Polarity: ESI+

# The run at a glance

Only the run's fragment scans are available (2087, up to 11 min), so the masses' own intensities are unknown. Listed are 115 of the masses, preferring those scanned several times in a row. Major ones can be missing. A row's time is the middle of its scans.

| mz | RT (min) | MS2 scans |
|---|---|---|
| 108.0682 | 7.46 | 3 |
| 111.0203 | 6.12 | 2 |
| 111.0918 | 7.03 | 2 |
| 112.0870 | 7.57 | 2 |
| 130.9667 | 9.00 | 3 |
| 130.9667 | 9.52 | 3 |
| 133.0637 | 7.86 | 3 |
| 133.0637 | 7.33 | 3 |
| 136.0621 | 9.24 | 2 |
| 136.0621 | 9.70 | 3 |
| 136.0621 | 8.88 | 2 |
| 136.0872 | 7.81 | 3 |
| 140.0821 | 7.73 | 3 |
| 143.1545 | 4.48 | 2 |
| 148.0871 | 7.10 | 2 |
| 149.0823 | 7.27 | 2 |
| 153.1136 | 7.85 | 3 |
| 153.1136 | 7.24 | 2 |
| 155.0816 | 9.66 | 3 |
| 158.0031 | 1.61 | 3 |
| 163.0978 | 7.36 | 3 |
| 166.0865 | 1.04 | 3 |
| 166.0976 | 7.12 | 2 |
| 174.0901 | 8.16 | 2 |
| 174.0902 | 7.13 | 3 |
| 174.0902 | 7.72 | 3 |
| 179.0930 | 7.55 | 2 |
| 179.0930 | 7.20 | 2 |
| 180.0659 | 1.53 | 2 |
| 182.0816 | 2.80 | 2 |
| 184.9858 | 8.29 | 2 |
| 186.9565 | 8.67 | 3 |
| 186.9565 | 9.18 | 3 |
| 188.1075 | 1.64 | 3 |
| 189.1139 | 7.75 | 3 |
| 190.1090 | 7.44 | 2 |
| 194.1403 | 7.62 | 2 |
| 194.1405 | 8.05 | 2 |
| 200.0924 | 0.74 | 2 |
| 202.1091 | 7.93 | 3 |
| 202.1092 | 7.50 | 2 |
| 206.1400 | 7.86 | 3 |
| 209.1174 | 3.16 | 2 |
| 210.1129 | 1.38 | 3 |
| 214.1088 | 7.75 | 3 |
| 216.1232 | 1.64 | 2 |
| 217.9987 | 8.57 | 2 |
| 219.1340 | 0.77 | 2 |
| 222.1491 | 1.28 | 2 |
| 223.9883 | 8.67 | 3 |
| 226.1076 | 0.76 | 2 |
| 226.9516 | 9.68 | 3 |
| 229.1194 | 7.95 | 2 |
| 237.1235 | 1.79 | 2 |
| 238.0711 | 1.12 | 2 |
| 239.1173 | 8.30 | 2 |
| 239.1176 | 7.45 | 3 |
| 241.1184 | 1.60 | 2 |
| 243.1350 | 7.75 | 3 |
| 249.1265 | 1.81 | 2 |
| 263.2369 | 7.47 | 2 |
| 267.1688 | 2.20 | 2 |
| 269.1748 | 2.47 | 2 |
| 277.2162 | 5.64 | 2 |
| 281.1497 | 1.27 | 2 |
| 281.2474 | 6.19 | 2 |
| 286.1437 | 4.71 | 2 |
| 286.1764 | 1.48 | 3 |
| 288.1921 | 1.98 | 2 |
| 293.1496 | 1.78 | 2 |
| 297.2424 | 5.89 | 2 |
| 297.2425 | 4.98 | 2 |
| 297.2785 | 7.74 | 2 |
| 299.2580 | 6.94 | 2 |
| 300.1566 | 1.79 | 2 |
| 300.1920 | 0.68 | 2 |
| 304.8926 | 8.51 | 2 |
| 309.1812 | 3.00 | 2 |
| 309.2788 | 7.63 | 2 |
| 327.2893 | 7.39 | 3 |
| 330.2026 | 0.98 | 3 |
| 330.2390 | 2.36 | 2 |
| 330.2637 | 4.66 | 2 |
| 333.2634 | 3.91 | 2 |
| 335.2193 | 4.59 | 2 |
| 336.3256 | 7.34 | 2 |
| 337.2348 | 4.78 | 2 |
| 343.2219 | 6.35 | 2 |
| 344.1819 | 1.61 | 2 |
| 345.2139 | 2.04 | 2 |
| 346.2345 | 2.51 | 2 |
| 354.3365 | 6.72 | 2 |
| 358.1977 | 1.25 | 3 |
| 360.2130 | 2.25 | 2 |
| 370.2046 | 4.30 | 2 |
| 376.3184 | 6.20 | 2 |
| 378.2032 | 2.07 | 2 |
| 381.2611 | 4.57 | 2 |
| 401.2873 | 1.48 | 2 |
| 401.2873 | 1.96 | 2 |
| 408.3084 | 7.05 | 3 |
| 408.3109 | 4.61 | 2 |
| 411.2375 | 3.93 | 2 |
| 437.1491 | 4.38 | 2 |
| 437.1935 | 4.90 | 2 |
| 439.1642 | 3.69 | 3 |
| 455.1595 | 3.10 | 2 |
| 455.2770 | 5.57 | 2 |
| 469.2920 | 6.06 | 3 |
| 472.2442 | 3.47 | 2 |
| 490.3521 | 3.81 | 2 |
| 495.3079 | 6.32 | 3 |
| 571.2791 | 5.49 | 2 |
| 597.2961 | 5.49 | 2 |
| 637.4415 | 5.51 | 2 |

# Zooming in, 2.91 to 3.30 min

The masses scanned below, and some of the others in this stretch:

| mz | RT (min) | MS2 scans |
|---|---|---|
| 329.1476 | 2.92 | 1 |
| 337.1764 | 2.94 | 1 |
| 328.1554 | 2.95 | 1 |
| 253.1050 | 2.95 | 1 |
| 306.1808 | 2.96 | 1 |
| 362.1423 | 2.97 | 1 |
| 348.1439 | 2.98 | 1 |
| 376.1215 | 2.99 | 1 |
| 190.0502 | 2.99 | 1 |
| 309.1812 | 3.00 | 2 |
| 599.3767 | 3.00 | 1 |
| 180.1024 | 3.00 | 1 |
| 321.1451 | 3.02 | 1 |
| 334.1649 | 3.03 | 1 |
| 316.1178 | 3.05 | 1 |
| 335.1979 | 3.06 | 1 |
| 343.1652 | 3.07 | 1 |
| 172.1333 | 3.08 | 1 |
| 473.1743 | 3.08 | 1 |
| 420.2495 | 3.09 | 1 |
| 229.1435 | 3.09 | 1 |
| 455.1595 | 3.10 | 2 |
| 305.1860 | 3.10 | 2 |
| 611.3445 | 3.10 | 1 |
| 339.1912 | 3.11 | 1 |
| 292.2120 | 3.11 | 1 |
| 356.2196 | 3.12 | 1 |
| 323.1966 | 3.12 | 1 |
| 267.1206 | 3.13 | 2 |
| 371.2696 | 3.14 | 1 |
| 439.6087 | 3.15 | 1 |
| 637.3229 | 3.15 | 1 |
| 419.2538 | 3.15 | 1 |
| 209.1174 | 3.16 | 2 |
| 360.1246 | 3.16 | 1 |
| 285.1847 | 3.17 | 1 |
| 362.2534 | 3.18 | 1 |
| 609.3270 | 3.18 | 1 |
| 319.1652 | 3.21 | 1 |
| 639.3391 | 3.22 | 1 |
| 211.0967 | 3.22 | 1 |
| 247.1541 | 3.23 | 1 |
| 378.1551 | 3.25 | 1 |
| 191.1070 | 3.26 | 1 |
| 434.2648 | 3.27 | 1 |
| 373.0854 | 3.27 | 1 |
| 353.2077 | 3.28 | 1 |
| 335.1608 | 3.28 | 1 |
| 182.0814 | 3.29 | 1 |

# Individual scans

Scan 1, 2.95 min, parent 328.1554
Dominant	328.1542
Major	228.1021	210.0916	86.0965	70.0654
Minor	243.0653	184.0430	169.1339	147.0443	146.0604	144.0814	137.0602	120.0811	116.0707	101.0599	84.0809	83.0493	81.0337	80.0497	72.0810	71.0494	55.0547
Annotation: Tentative composition C19H22NO4+. A better scan would help confirm this.
Annotated peaks: m/z 55.0547 C4H7+ | m/z 70.0654 C4H8N+ | m/z 71.0494 C4H7O+ | m/z 72.0810 C4H10N+ | m/z 80.0497 C5H6N+ | m/z 81.0337 C5H5O+ | m/z 83.0493 C5H7O+ | m/z 84.0809 C5H10N+ | m/z 86.0965 C5H12N+ | m/z 101.0599 C5H9O2+ | m/z 116.0707 C5H10NO2+ | m/z 120.0811 C8H10N+ | m/z 137.0602 C8H9O2+ | m/z 144.0814 C10H10N+ | m/z 146.0604 C9H8NO+ | m/z 147.0443 C9H7O2+ | m/z 210.0916 C14H12NO+ | m/z 228.1021 C14H14NO2+ | m/z 243.0653 C14H11O4+ (C5H11N lost) | m/z 328.1542 precursor

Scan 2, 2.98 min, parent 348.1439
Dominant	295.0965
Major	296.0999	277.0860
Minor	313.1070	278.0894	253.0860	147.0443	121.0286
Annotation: Likely formula C18H18O6 ([M+NH4]+, ion C18H22NO6+).
Annotated peaks: m/z 121.0286 C7H5O2+ | m/z 147.0443 C9H7O2+ | m/z 253.0860 C16H13O3+ | m/z 277.0860 C18H13O3+ | m/z 295.0965 C18H15O4+ (2 H2O + NH3 lost) | m/z 313.1070 C18H17O5+ (H2O + NH3 lost)
Ranked candidates for C18H18O6 [M+NH4]+: 0.09 O=C(O)CCc1ccc(Oc2cc(CCC(=O)O)ccc2O)cc1 | 0.08 O=C(O)CCc1ccc(O)c(-c2cc(CCC(=O)O)ccc2O)c1 | 0.03 O=C(O)CC(c1cccc(O)c1)C(CC(=O)O)c1cccc(O)c1 (in silico) | 0.80 not listed

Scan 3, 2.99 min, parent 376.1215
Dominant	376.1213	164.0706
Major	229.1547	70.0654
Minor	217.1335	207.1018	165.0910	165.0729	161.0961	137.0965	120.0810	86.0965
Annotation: Low-mass fragments fit 137.0965 C9H13O+, 120.0810 C8H10N+, 70.0654 C4H8N+. No formula scored well. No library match.

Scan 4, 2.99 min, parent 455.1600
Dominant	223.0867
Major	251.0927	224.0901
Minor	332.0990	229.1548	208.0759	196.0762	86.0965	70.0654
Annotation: Likely formula C22H23ClN6O3 ([M+H]+, ion C22H24ClN6O3+).
Annotated peaks: m/z 70.0654 C4H8N+ | m/z 86.0965 C5H12N+ | m/z 196.0762 C13H10NO+ | m/z 208.0759 C14H10NO+ | m/z 223.0867 C14H11N2O+ | m/z 251.0927 C14H11N4O+

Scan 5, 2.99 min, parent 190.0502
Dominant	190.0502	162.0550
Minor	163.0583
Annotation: Tentatively Kynurenic acid, O=C(O)c1cc(=O)c2ccccc2[nH]1 (C10H7NO3, [M+H]+).
Annotated peaks: m/z 162.0550 C9H8NO2+ (CO lost) | m/z 190.0502 precursor
Ranked candidates for C10H7NO3 [M+H]+: 0.55 Kynurenic acid, O=C(O)c1cc(=O)c2ccccc2[nH]1 | 0.05 8-hydroxy-2-quinolinecarboxylic acid, O=C(O)c1ccc2cccc(O)c2n1 | 0.40 not listed

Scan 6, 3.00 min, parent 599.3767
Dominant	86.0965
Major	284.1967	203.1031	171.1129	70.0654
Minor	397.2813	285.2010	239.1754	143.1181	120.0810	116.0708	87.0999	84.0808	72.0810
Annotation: Likely formula C28H50N6O8 ([M+H]+, ion C28H51N6O8+). Class: Polypeptides.
Annotated peaks: m/z 70.0654 C4H8N+ | m/z 72.0810 C4H10N+ | m/z 84.0808 C5H10N+ | m/z 86.0965 C5H12N+ | m/z 116.0708 C5H10NO2+ | m/z 120.0810 C8H10N+ | m/z 143.1181 C7H15N2O+ | m/z 171.1129 C8H15N2O2+ | m/z 203.1031 C8H15N2O4+ | m/z 239.1754 C13H23N2O2+ | m/z 284.1967 C14H26N3O3+

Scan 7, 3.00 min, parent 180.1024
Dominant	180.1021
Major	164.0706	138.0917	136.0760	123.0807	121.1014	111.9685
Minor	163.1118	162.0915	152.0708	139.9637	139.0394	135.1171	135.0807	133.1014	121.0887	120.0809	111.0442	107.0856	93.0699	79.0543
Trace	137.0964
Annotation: Composition C10H14NO2+; not identified further.
Annotated peaks: m/z 79.0543 C6H7+ | m/z 93.0699 C7H9+ (C3H5NO2 lost) | m/z 107.0856 C8H11+ (C2H3NO2 lost) | m/z 111.0442 C6H7O2+ (C4H7N lost) | m/z 120.0809 C8H10N+ (C2H4O2 lost) | m/z 121.0887 C8H11N+• | m/z 121.1014 C9H13+ (CHNO2 lost) | m/z 123.0807 C8H11O+ (C2H3NO lost) | m/z 135.0807 C9H11O+ (CH3NO lost) | m/z 136.0760 C8H10NO+ (C2H4O lost) | m/z 137.0964 C9H13O+ (HNCO lost) | m/z 138.0917 C8H12NO+ (C2H2O lost) | m/z 152.0708 C8H10NO2+ (C2H4 lost) | m/z 162.0915 C10H12NO+ (H2O lost) | m/z 164.0706 C9H10NO2+ (CH4 lost) | m/z 180.1021 precursor

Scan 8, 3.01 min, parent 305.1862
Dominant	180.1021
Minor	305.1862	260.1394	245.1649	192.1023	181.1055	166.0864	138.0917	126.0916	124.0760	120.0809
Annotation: Composition C17H25N2O3+; not identified further.
Annotated peaks: m/z 120.0809 C8H10N+ | m/z 124.0760 C7H10NO+ | m/z 126.0916 C7H12NO+ | m/z 138.0917 C8H12NO+ | m/z 166.0864 C9H12NO2+ | m/z 180.1021 C10H14NO2+ | m/z 192.1023 C11H14NO2+ | m/z 245.1649 C15H21N2O+ (C2H4O2 lost) | m/z 305.1862 precursor

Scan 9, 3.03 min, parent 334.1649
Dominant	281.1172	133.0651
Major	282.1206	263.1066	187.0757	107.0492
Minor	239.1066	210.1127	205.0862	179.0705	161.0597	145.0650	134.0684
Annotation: Likely formula C18H20O5 ([M+NH4]+, ion C18H24NO5+).
Annotated peaks: m/z 107.0492 C7H7O+ | m/z 133.0651 C9H9O+ | m/z 145.0650 C10H9O+ | m/z 161.0597 C10H9O2+ | m/z 179.0705 C10H11O3+ | m/z 187.0757 C12H11O2+ | m/z 205.0862 C12H13O3+ | m/z 210.1127 C11H16NO3+ | m/z 239.1066 C16H15O2+ | m/z 263.1066 C18H15O2+ | m/z 281.1172 C18H17O3+ (2 H2O + NH3 lost)

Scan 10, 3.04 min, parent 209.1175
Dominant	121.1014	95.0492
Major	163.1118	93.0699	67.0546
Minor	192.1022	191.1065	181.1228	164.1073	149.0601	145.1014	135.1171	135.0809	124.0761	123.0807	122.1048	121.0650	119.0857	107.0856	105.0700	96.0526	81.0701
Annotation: Composition C12H17O3+; not identified further.
Annotated peaks: m/z 67.0546 C5H7+ | m/z 81.0701 C6H9+ | m/z 93.0699 C7H9+ | m/z 95.0492 C6H7O+ | m/z 105.0700 C8H9+ | m/z 107.0856 C8H11+ | m/z 119.0857 C9H11+ (C3H6O3 lost) | m/z 121.0650 C8H9O+ (C4H8O2 lost) | m/z 121.1014 C9H13+ (C3H4O3 lost) | m/z 123.0807 C8H11O+ (C4H6O2 lost) | m/z 135.0809 C9H11O+ (C3H6O2 lost) | m/z 135.1171 C10H15+ (C2H2O3 lost) | m/z 145.1014 C11H13+ (CH2O2 + H2O lost) | m/z 149.0601 C9H9O2+ (C3H8O lost) | m/z 163.1118 C11H15O+ (CH2O2 lost) | m/z 181.1228 C11H17O2+ (CO lost) | m/z 191.1065 C12H15O2+ (H2O lost)

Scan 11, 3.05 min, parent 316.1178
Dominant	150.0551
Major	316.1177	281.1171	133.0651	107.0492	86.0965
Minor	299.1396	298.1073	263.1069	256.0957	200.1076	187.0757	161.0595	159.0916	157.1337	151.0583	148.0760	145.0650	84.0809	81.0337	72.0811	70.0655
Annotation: Likely formula C17H17NO5 ([M+H]+, ion C17H18NO5+).
Annotated peaks: m/z 70.0655 C4H8N+ | m/z 72.0811 C4H10N+ | m/z 81.0337 C5H5O+ | m/z 84.0809 C5H10N+ | m/z 86.0965 C5H12N+ | m/z 107.0492 C7H7O+ | m/z 133.0651 C9H9O+ | m/z 145.0650 C10H9O+ | m/z 148.0760 C9H10NO+ | m/z 150.0551 C8H8NO2+ | m/z 161.0595 C10H9O2+ | m/z 187.0757 C12H11O2+ | m/z 200.1076 C13H14NO+ | m/z 298.1073 C17H16NO4+ (H2O lost) | m/z 316.1177 precursor
Ranked candidates for C17H17NO5 [M+H]+: 0.07 2-[3-(4-hydroxyphenyl)propanoylamino]-4-methoxybenzoic acid, COc1ccc(C(=O)O)c(NC(=O)CCc2ccc(O)cc2)c1 | 0.06 O=C(O)C(Cc1ccc(O)cc1)NC(C(=O)O)c1ccccc1 | 0.87 not listed

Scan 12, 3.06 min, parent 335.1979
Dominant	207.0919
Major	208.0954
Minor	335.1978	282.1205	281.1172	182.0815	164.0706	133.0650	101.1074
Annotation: Likely formula C19H22N6 ([M+H]+, ion C19H23N6+). Class: Benzene and substituted derivatives.
Annotated peaks: m/z 101.1074 C5H13N2+ | m/z 207.0919 C14H11N2+ | m/z 335.1978 precursor
Ranked candidates for C19H22N6 [M+H]+: 0.29 CCCCC(N)=NCc1ccc(-c2ccccc2-c2nn[nH]n2)cc1 | 0.17 CN1CCN(Cc2ccc(-c3ccccc3-c3nn[nH]n3)cc2)CC1 | 0.54 not listed

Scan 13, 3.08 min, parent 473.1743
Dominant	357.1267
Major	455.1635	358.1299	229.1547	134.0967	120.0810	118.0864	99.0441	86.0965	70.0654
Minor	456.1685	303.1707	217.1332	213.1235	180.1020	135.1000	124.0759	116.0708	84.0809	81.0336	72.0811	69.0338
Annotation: Neutral losses: H2O to 455.1635. Ranked ion formulas (unconfirmed): C24H29N2O6S+ 0.64; C18H30N2NaO11+ 0.30. Top candidate: [M+H]+ of C24H28N2O6S. Under C24H29N2O6S+: fragments: 455.1635 C24H27N2O5S+, 357.1267 C19H21N2O3S+, 303.1707 C17H23N2O3+, 229.1547 C11H21N2O3+, 217.1332 C13H17N2O+, 213.1235 C10H17N2O3+, 180.1020 C10H14NO2+, 134.0967 C9H12N+, 124.0759 C7H10NO+, 120.0810 C8H10N+, 118.0864 C5H12NO2+, 116.0708 C5H10NO2+, 99.0441 C5H7O2+, 86.0965 C5H12N+, 84.0809 C5H10N+, 81.0336 C5H5O+, 72.0811 C4H10N+, 70.0654 C4H8N+, 69.0338 C4H5O+. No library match.

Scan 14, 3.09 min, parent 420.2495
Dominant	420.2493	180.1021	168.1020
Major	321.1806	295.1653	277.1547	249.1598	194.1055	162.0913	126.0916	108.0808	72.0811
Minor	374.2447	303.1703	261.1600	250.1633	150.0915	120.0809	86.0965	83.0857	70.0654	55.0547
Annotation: Composition C22H34N3O5+; not identified further.
Annotated peaks: m/z 55.0547 C4H7+ | m/z 70.0654 C4H8N+ | m/z 72.0811 C4H10N+ | m/z 83.0857 C6H11+ | m/z 86.0965 C5H12N+ | m/z 108.0808 C7H10N+ | m/z 120.0809 C8H10N+ | m/z 126.0916 C7H12NO+ | m/z 150.0915 C9H12NO+ | m/z 162.0913 C10H12NO+ | m/z 168.1020 C9H14NO2+ | m/z 180.1021 C10H14NO2+ | m/z 194.1055 C10H14N2O2+• | m/z 249.1598 C14H21N2O2+ | m/z 261.1600 C15H21N2O2+ | m/z 277.1547 C15H21N2O3+ | m/z 295.1653 C15H23N2O4+ | m/z 303.1703 C17H23N2O3+ | m/z 321.1806 C17H25N2O4+ (C5H9NO lost) | m/z 374.2447 C21H32N3O3+ (CH2O2 lost) | m/z 420.2493 precursor

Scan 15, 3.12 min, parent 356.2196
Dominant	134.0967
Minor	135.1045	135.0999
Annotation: Low-mass fragments fit 134.0967 C9H12N+. Ranked ion formulas (unconfirmed): C15H35NO6P+ 0.09. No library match.

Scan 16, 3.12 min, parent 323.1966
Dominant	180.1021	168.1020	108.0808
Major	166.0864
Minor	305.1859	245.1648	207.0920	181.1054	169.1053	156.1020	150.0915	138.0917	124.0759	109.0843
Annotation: Tentative composition C17H27N2O4+.
Annotated peaks: m/z 108.0808 C7H10N+ | m/z 124.0759 C7H10NO+ | m/z 138.0917 C8H12NO+ | m/z 150.0915 C9H12NO+ | m/z 156.1020 C8H14NO2+ | m/z 166.0864 C9H12NO2+ | m/z 168.1020 C9H14NO2+ | m/z 180.1021 C10H14NO2+ | m/z 207.0920 C14H11N2+ | m/z 245.1648 C15H21N2O+ (C2H6O3 lost) | m/z 305.1859 C17H25N2O3+ (H2O lost)

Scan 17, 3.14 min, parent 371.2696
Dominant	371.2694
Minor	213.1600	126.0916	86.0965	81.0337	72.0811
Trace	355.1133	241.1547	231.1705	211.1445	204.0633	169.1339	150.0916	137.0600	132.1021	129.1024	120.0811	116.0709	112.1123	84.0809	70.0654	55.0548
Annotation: Tentative composition C23H35N2O2+. This ion alone may not settle the call.
Annotated peaks: m/z 55.0548 C4H7+ | m/z 70.0654 C4H8N+ | m/z 72.0811 C4H10N+ | m/z 81.0337 C5H5O+ | m/z 84.0809 C5H10N+ | m/z 86.0965 C5H12N+ | m/z 112.1123 C7H14N+ | m/z 116.0709 C5H10NO2+ | m/z 120.0811 C8H10N+ | m/z 126.0916 C7H12NO+ | m/z 129.1024 C6H13N2O+ | m/z 132.1021 C6H14NO2+ | m/z 137.0600 C8H9O2+ | m/z 150.0916 C9H12NO+ | m/z 169.1339 C9H17N2O+ | m/z 211.1445 C11H19N2O2+ | m/z 213.1600 C11H21N2O2+ | m/z 371.2694 precursor

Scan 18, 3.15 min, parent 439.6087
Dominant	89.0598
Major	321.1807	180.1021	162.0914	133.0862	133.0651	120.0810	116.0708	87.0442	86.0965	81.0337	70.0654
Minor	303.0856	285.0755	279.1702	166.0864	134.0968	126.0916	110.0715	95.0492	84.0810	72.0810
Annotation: Low-mass fragments fit 134.0968 C9H12N+, 133.0862 C6H13O3+, 126.0916 C7H12NO+, 120.0810 C8H10N+, 116.0708 C5H10NO2+, 110.0715 C5H8N3+, 95.0492 C6H7O+, 89.0598 C4H9O2+, 87.0442 C4H7O2+, 86.0965 C5H12N+, 84.0810 C5H10N+, 81.0337 C5H5O+, 72.0810 C4H10N+, 70.0654 C4H8N+. No formula scored well. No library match.

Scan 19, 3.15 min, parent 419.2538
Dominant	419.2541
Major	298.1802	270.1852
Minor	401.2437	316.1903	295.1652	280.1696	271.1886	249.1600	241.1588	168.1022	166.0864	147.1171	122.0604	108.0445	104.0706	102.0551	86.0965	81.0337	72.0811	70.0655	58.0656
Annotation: Tentative composition C23H35N2O5+.
Annotated peaks: m/z 58.0656 C3H8N+ | m/z 70.0655 C4H8N+ | m/z 72.0811 C4H10N+ | m/z 81.0337 C5H5O+ | m/z 86.0965 C5H12N+ | m/z 102.0551 C4H8NO2+ | m/z 104.0706 C4H10NO2+ | m/z 108.0445 C6H6NO+ | m/z 122.0604 C7H8NO+ | m/z 147.1171 C11H15+ | m/z 166.0864 C9H12NO2+ | m/z 168.1022 C9H14NO2+ | m/z 241.1588 C17H21O+ | m/z 249.1600 C14H21N2O2+ | m/z 270.1852 C18H24NO+ | m/z 295.1652 C15H23N2O4+ | m/z 298.1802 C19H24NO2+ | m/z 316.1903 C19H26NO3+ | m/z 401.2437 C23H33N2O4+ (H2O lost) | m/z 419.2541 precursor

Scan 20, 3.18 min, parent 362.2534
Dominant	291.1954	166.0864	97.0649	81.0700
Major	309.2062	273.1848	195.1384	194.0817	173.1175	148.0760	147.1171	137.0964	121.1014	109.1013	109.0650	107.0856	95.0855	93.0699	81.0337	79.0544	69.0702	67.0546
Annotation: Composition C18H36NO6+; not identified further.
Annotated peaks: m/z 67.0546 C5H7+ | m/z 69.0702 C5H9+ | m/z 79.0544 C6H7+ | m/z 81.0337 C5H5O+ | m/z 81.0700 C6H9+ | m/z 93.0699 C7H9+ | m/z 95.0855 C7H11+ | m/z 97.0649 C6H9O+ | m/z 107.0856 C8H11+ | m/z 109.0650 C7H9O+ | m/z 109.1013 C8H13+ | m/z 121.1014 C9H13+ | m/z 137.0964 C9H13O+ | m/z 147.1171 C11H15+ | m/z 166.0864 C9H12NO2+ | m/z 173.1175 C9H17O3+ | m/z 194.0817 C10H12NO3+ | m/z 195.1384 C12H19O2+ | m/z 273.1848 C18H25O2+ | m/z 291.1954 C18H27O3+ | m/z 309.2062 C18H29O4+ (2 H2O + NH3 lost)

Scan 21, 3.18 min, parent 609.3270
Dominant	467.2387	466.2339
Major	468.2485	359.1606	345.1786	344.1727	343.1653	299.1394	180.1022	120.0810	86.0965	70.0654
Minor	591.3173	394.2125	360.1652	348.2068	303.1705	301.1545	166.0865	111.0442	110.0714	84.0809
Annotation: Likely formula C33H44N4O7 ([M+H]+, ion C33H45N4O7+). Class: Tetrapyrroles and derivatives.
Annotated peaks: m/z 70.0654 C4H8N+ | m/z 84.0809 C5H10N+ | m/z 86.0965 C5H12N+ | m/z 110.0714 C5H8N3+ | m/z 111.0442 C6H7O2+ | m/z 120.0810 C8H10N+ | m/z 166.0865 C9H12NO2+ | m/z 180.1022 C10H14NO2+ | m/z 299.1394 C17H19N2O3+ | m/z 301.1545 C17H21N2O3+ | m/z 303.1705 C17H23N2O3+ | m/z 343.1653 C19H23N2O4+ | m/z 344.1727 C19H24N2O4+• | m/z 348.2068 C22H26N3O+ | m/z 359.1606 C19H23N2O5+ | m/z 394.2125 C23H28N3O3+ | m/z 466.2339 C26H32N3O5+ | m/z 468.2485 C26H34N3O5+ | m/z 591.3173 C33H43N4O6+ (H2O lost)

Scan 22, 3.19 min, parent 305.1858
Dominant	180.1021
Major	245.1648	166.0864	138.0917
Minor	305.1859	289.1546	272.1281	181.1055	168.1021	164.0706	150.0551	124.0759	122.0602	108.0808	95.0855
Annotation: Composition C17H25N2O3+; not identified further.
Annotated peaks: m/z 95.0855 C7H11+ | m/z 108.0808 C7H10N+ | m/z 122.0602 C7H8NO+ | m/z 124.0759 C7H10NO+ | m/z 138.0917 C8H12NO+ | m/z 150.0551 C8H8NO2+ | m/z 164.0706 C9H10NO2+ | m/z 166.0864 C9H12NO2+ | m/z 168.1021 C9H14NO2+ | m/z 180.1021 C10H14NO2+ | m/z 245.1648 C15H21N2O+ (C2H4O2 lost) | m/z 289.1546 C16H21N2O3+ (CH4 lost) | m/z 305.1859 precursor

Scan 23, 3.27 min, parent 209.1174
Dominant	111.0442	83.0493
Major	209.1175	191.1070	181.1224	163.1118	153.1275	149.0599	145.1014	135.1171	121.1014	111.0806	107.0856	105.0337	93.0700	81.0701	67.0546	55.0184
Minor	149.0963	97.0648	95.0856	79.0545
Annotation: Composition C12H17O3+; not identified further.
Annotated peaks: m/z 55.0184 C3H3O+ | m/z 67.0546 C5H7+ | m/z 79.0545 C6H7+ | m/z 81.0701 C6H9+ | m/z 83.0493 C5H7O+ | m/z 93.0700 C7H9+ | m/z 95.0856 C7H11+ | m/z 97.0648 C6H9O+ | m/z 105.0337 C7H5O+ | m/z 107.0856 C8H11+ | m/z 111.0442 C6H7O2+ (C6H10O lost) | m/z 111.0806 C7H11O+ (C5H6O2 lost) | m/z 121.1014 C9H13+ (C3H4O3 lost) | m/z 135.1171 C10H15+ (C2H2O3 lost) | m/z 145.1014 C11H13+ (CH2O2 + H2O lost) | m/z 149.0599 C9H9O2+ (C3H8O lost) | m/z 149.0963 C10H13O+ (C2H4O2 lost) | m/z 153.1275 C10H17O+ (C2O2 lost) | m/z 163.1118 C11H15O+ (CH2O2 lost) | m/z 181.1224 C11H17O2+ (CO lost) | m/z 191.1070 C12H15O2+ (H2O lost) | m/z 209.1175 precursor

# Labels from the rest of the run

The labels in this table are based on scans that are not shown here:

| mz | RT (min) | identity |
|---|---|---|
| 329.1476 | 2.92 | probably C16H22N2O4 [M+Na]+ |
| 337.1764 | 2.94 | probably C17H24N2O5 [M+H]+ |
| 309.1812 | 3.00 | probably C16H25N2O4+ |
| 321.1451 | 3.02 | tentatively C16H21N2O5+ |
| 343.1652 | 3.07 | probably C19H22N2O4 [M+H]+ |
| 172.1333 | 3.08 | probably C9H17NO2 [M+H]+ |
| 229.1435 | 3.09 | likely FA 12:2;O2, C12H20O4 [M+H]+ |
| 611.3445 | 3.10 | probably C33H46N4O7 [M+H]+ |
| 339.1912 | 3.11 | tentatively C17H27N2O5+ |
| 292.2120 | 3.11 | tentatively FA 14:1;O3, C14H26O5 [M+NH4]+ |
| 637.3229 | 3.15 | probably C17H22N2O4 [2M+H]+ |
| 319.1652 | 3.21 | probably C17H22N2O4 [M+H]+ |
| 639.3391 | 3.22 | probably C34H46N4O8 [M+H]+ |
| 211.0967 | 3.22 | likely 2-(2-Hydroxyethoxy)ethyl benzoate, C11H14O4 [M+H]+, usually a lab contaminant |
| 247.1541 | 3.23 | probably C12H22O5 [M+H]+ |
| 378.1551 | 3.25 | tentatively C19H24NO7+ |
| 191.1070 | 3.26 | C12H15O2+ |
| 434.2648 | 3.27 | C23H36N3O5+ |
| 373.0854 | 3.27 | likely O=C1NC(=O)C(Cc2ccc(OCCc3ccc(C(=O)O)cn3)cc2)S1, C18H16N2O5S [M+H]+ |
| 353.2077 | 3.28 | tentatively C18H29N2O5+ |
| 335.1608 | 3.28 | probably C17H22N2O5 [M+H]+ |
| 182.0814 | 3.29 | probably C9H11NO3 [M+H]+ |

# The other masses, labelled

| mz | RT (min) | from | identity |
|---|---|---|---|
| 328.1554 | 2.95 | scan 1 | tentatively C19H22NO4+ |
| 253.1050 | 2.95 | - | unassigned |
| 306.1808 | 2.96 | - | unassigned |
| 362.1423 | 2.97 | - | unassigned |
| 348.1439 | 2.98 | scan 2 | probably C18H18O6 [M+NH4]+ |
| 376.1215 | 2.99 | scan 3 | unassigned |
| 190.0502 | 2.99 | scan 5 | tentatively Kynurenic acid, C10H7NO3 [M+H]+ |
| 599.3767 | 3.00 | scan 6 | probably C28H50N6O8 [M+H]+ |
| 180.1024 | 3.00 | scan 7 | C10H14NO2+ |
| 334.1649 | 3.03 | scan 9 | probably C18H20O5 [M+NH4]+ |
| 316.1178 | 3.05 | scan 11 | probably C17H17NO5 [M+H]+ |
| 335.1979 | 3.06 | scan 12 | probably C19H22N6 [M+H]+ |
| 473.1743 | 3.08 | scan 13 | unassigned |
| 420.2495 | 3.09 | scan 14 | C22H34N3O5+ |
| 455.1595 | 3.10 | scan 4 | probably C22H23ClN6O3 [M+H]+ |
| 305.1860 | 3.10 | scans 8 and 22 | C17H25N2O3+ |
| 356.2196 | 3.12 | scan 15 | unassigned |
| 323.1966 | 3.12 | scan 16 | tentatively C17H27N2O4+ |
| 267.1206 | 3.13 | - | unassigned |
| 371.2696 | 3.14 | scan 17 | tentatively C23H35N2O2+ |
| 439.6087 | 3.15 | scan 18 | unassigned |
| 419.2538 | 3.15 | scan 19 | tentatively C23H35N2O5+ |
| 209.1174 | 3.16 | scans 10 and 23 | C12H17O3+ |
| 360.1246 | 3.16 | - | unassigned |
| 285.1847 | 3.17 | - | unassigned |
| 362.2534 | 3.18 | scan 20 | C18H36NO6+ |
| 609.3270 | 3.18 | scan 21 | probably C33H44N4O7 [M+H]+ |